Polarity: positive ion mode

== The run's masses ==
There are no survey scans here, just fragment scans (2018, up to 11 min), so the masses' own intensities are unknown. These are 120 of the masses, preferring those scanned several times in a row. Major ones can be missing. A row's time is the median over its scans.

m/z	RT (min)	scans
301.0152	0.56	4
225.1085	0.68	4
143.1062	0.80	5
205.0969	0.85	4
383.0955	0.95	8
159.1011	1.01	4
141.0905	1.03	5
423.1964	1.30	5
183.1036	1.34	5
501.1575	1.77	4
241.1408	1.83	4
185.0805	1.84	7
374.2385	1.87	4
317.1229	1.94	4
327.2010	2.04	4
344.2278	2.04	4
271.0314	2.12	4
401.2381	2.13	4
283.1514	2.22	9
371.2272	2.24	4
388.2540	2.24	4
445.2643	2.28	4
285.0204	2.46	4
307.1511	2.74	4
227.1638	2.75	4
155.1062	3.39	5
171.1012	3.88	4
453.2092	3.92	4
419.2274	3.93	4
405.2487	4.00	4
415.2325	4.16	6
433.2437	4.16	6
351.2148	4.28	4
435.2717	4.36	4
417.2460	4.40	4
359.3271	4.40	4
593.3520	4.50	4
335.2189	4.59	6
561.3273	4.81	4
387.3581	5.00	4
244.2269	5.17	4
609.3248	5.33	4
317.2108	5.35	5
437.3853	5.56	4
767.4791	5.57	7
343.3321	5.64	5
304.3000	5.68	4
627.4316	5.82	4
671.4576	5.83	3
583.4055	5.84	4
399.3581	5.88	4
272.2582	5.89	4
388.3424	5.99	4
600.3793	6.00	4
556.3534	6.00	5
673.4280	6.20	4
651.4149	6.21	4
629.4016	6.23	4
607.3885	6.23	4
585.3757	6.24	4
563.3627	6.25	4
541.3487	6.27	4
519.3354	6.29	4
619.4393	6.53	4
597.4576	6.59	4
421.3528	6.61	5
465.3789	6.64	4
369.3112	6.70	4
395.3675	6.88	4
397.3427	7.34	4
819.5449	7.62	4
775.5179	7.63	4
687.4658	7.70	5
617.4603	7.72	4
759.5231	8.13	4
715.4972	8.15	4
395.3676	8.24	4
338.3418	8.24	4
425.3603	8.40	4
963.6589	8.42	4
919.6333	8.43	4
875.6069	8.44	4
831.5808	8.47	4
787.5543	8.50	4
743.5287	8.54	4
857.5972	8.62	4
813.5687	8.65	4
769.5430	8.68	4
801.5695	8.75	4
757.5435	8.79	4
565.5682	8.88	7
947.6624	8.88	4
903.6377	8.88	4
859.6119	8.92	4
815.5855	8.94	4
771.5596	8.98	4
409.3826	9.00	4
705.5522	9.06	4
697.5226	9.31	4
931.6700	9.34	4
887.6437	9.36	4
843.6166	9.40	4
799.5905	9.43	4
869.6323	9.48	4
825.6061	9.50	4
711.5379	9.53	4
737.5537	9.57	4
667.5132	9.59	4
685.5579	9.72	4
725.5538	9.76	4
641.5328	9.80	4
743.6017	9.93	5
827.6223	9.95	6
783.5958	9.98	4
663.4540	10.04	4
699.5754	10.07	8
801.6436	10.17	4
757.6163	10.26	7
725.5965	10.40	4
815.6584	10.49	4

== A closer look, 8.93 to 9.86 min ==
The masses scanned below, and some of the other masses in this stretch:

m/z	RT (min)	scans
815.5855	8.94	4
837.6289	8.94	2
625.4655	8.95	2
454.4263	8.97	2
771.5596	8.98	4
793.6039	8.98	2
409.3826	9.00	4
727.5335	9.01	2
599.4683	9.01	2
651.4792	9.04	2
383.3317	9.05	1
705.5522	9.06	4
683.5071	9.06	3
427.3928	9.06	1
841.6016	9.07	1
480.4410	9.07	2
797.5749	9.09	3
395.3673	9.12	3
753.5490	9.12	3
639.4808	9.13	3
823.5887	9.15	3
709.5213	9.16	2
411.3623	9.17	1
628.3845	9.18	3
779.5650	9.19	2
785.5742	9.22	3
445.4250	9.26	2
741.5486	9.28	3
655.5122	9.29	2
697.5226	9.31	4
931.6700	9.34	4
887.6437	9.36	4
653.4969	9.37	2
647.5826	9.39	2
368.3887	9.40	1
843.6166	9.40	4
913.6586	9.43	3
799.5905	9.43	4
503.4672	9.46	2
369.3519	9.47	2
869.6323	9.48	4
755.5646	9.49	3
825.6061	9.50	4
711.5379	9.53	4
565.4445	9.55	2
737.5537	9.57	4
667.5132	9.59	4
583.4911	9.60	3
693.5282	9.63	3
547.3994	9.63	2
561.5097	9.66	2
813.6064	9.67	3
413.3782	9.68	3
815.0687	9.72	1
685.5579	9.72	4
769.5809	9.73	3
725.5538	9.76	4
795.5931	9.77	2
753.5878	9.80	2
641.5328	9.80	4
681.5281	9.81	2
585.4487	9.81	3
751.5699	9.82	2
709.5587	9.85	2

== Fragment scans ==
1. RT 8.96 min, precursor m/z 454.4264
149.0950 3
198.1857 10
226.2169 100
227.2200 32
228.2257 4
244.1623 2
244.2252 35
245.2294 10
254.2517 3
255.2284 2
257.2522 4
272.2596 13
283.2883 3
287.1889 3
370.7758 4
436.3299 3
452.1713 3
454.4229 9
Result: Composition C28H56NO3+; not identified further. A better scan would help confirm this.

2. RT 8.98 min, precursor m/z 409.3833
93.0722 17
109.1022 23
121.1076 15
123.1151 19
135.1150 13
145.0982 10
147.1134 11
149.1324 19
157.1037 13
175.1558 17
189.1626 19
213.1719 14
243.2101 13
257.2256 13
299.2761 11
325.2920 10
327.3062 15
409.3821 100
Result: Tentative composition C30H49+. A better scan would help confirm this.

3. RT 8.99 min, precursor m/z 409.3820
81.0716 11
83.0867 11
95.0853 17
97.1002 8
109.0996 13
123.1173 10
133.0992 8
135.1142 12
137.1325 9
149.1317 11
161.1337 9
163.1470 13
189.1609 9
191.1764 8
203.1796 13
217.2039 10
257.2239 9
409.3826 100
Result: Composition C30H49+; not identified further.

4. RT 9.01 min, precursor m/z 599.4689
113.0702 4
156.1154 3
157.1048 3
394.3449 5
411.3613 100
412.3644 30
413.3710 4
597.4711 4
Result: Composition C38H63O5+; not identified further. A better scan would help confirm this.
Peaks: 411.3613: C29H47O+

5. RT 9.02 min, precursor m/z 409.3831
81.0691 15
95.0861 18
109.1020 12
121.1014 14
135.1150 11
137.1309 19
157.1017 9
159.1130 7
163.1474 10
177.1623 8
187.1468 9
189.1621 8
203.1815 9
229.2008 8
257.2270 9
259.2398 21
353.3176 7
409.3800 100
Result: Composition C30H49+; not identified further.

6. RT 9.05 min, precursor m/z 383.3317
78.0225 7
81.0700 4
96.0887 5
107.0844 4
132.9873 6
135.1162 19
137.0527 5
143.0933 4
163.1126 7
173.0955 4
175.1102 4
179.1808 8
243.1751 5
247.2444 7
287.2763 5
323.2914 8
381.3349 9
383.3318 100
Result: By mass alone: 135.1162 C10H15+, 107.0844 C8H11+, 81.0700 C6H9+. Formula: undetermined. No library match.

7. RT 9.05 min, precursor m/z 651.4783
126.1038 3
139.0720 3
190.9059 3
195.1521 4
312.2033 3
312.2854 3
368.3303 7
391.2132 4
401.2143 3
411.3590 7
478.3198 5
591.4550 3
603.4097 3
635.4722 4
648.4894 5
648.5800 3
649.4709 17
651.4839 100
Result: Losses from the precursor: C2H4O2 to 591.4550. Formula: undetermined. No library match.

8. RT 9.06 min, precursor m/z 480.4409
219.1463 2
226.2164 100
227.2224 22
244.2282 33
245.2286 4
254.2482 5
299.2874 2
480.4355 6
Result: Tentative composition C30H58NO3+. A better scan would help confirm this.
Peaks: 480.4355: C30H58NO3+ (precursor); 226.2164: C14H28NO+

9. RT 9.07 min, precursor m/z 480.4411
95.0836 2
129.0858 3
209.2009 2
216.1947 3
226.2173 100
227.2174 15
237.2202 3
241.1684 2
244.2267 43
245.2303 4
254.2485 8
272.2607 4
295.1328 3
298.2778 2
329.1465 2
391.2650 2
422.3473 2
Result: Tentative composition C30H58NO3+. A better scan would help confirm this.

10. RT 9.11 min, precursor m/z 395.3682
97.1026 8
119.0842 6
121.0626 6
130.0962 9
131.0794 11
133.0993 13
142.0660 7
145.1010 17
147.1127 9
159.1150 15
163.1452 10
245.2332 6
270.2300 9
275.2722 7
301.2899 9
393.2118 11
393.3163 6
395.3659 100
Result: Composition C29H47+; not identified further. A better scan would help confirm this.

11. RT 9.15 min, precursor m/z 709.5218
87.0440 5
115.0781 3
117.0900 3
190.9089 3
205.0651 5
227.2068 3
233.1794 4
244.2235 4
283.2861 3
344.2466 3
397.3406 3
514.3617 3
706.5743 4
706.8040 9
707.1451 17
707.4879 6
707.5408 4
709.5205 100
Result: By mass alone: 87.0440 C4H7O2+. Formula: undetermined. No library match.

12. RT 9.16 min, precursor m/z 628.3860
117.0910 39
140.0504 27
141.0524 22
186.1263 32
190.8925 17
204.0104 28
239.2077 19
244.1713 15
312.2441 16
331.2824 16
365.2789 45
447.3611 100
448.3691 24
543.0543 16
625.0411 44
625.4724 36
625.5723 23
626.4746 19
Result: By mass alone: 117.0910 C6H13O2+. Formula: undetermined. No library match.

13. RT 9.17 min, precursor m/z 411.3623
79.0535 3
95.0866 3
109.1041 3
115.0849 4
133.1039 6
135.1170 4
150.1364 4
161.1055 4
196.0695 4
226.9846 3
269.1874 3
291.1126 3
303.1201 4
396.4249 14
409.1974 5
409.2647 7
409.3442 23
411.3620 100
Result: Tentative composition C29H47O+.

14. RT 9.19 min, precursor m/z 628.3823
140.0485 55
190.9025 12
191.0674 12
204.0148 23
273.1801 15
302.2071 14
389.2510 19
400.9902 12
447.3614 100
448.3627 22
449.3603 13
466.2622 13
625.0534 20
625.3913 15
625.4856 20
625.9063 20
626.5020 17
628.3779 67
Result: Formula: undetermined. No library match.

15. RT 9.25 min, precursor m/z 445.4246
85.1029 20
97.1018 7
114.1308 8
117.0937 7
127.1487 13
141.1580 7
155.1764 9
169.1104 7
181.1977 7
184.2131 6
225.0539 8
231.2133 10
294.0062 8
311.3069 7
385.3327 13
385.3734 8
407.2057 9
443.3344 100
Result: Tentative composition C27H57O4+. A better scan would help confirm this. Much of the strong signal is not assigned to this ion.

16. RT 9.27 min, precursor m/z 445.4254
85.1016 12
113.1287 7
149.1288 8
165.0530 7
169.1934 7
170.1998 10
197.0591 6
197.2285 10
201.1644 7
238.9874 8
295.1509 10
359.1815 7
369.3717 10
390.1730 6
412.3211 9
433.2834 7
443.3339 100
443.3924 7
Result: Tentative composition C27H57O4+. A better scan would help confirm this. Much of the strong signal is not assigned to this ion.

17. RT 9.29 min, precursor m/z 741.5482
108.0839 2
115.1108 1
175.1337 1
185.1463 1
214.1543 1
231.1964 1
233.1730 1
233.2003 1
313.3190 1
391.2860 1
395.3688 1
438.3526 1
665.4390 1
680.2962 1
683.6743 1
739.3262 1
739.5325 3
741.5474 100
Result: Formula: undetermined. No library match.

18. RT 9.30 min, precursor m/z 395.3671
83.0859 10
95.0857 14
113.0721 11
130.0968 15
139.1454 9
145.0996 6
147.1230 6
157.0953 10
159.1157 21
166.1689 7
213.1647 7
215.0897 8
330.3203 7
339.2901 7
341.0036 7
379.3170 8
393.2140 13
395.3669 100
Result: Tentative composition C29H47+.

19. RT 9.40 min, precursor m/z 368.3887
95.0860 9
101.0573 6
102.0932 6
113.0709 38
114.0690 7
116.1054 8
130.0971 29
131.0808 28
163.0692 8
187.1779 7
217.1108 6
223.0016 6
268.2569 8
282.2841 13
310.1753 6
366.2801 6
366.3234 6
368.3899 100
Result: By mass alone: 131.0808 C5H11N2O2+, 130.0971 C5H12N3O+, 113.0709 C5H9N2O+. Formula: undetermined. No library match.

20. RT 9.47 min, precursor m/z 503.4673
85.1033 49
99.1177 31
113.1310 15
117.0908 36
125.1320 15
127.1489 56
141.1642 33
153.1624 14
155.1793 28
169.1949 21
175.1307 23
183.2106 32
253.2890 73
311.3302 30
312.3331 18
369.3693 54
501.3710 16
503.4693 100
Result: By mass alone: 169.1949 C12H25+, 155.1793 C11H23+, 125.1320 C9H17+, 117.0908 C6H13O2+. Formula: undetermined. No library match.

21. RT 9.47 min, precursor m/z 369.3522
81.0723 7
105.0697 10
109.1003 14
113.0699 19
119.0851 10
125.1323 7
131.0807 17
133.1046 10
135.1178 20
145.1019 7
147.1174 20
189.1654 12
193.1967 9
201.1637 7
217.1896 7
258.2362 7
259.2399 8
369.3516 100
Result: Tentative composition C27H45+.

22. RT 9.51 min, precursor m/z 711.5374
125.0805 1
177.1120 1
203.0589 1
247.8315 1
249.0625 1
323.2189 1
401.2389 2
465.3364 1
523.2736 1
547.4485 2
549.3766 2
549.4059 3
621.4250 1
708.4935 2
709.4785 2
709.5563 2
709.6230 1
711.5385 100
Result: Formula: undetermined. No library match.

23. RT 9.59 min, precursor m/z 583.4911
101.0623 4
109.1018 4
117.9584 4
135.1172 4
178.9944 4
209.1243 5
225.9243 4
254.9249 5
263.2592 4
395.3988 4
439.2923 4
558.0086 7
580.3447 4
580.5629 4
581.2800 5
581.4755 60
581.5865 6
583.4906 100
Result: Composition C33H68NaO6+; not identified further. Another ion of the same compound would help confirm this.

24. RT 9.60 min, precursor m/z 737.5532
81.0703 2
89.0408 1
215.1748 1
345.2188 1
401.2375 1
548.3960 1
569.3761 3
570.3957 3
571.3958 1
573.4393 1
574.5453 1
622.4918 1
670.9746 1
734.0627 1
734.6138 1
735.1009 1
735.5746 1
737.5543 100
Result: By mass alone: 81.0703 C6H9+. Formula: undetermined. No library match.

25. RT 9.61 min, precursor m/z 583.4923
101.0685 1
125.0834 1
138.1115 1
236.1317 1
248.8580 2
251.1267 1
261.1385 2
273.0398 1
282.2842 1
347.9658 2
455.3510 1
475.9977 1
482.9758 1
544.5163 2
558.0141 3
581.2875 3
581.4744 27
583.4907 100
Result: Tentative composition C33H68NaO6+. Another ion of the same compound would help confirm this.

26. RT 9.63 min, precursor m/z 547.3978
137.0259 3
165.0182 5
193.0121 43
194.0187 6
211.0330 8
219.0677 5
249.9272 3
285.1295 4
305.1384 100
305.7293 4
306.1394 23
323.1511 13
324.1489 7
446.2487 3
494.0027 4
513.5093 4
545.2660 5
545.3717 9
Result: Likely formula C33H54O6 ([M+H]+, ion C33H55O6+). A better scan would help confirm this.
Peaks: 305.1384: C17H21O5+; 193.0121: C9H5O5+; 165.0182: C8H5O4+
Candidates for C33H54O6 [M+H]+, with the chance of each: Tris(2-ethylhexyl)trimellitate, CCCCC(CC)COC(=O)c1ccc(C(=O)OCC(CC)CCCC)c(C(=O)OCC(CC)CCCC)c1 (0.29); trioctyl benzene-1,2,4-tricarboxylate, CCCCCCCCOC(=O)c1ccc(C(=O)OCCCCCCCC)c(C(=O)OCCCCCCCC)c1 (0.27); trioctan-2-yl benzene-1,2,4-tricarboxylate, CCCCCCC(C)OC(=O)c1ccc(C(=O)OC(C)CCCCCC)c(C(=O)OC(C)CCCCCC)c1 (0.03); not listed (0.41)

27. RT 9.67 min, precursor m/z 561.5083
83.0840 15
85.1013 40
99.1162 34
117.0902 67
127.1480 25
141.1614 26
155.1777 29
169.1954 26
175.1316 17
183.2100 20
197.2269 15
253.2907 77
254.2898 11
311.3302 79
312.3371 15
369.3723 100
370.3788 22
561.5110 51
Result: By mass alone: 127.1480 C9H19+, 99.1162 C7H15+, 85.1013 C6H13+. Formula: undetermined. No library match.

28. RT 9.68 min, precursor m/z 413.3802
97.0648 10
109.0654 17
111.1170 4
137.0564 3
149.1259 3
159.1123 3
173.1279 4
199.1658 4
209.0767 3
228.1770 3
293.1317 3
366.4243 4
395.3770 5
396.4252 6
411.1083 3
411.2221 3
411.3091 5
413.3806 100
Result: By mass alone: 173.1279 C8H17N2O2+, 159.1123 C7H15N2O2+, 111.1170 C8H15+, 97.0648 C6H9O+. Formula: undetermined. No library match.

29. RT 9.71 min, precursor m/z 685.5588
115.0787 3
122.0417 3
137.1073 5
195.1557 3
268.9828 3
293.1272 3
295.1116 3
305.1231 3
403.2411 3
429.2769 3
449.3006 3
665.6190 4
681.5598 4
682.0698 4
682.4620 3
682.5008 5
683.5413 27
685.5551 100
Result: By mass alone: 137.1073 C8H13N2+. Formula: undetermined. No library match.

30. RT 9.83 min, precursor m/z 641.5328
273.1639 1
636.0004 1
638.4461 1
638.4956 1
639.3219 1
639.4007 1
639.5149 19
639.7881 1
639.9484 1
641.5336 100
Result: Formula candidates: C38H73O7+ 0.14. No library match.

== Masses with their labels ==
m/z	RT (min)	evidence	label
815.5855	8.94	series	likely a PEG-type polymer or detergent, one of a series with steps of C2H4O
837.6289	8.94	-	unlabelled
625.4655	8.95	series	likely a PEG-type polymer or detergent, one of a series with steps of C2H4O
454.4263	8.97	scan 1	probably C28H56NO3+
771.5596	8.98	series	likely a PEG-type polymer or detergent, one of a series with steps of C2H4O
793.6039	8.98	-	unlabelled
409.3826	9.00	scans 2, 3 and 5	tentatively C30H49+
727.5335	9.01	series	likely a PEG-type polymer or detergent, one of a series with steps of C2H4O
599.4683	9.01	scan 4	probably C38H63O5+
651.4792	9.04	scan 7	unlabelled
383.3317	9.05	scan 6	unlabelled
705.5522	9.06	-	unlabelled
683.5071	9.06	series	likely a PEG-type polymer or detergent, one of a series with steps of C2H4O
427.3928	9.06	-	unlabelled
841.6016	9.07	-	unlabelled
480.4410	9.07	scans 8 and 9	tentatively C30H58NO3+
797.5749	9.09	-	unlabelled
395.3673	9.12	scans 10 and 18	probably C29H47+
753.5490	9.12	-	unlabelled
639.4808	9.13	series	likely a PEG-type polymer or detergent, one of a series with steps of C2H4O
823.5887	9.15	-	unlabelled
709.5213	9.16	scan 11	unlabelled
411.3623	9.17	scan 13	tentatively C29H47O+
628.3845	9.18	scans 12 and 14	unlabelled
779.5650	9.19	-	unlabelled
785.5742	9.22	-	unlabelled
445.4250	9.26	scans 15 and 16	tentatively C27H57O4+ (the spectrum may be mixed)
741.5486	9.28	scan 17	unlabelled
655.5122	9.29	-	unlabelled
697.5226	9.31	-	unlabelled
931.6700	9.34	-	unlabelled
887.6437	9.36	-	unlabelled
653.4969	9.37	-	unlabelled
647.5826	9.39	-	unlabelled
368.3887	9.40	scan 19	unlabelled
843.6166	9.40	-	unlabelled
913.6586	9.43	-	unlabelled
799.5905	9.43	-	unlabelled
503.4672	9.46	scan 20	unlabelled
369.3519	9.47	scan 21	tentatively C27H45+
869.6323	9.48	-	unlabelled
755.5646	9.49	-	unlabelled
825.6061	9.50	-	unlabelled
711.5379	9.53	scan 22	unlabelled
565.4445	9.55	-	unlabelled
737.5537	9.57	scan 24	unlabelled
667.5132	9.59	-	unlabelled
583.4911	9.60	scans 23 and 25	probably C33H68NaO6+
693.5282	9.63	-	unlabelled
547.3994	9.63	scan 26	probably C33H54O6 [M+H]+
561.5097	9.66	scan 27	unlabelled
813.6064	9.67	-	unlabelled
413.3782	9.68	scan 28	unlabelled
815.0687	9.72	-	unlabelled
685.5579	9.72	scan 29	unlabelled
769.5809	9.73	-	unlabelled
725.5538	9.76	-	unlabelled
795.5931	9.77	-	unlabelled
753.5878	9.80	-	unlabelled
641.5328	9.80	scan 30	unlabelled
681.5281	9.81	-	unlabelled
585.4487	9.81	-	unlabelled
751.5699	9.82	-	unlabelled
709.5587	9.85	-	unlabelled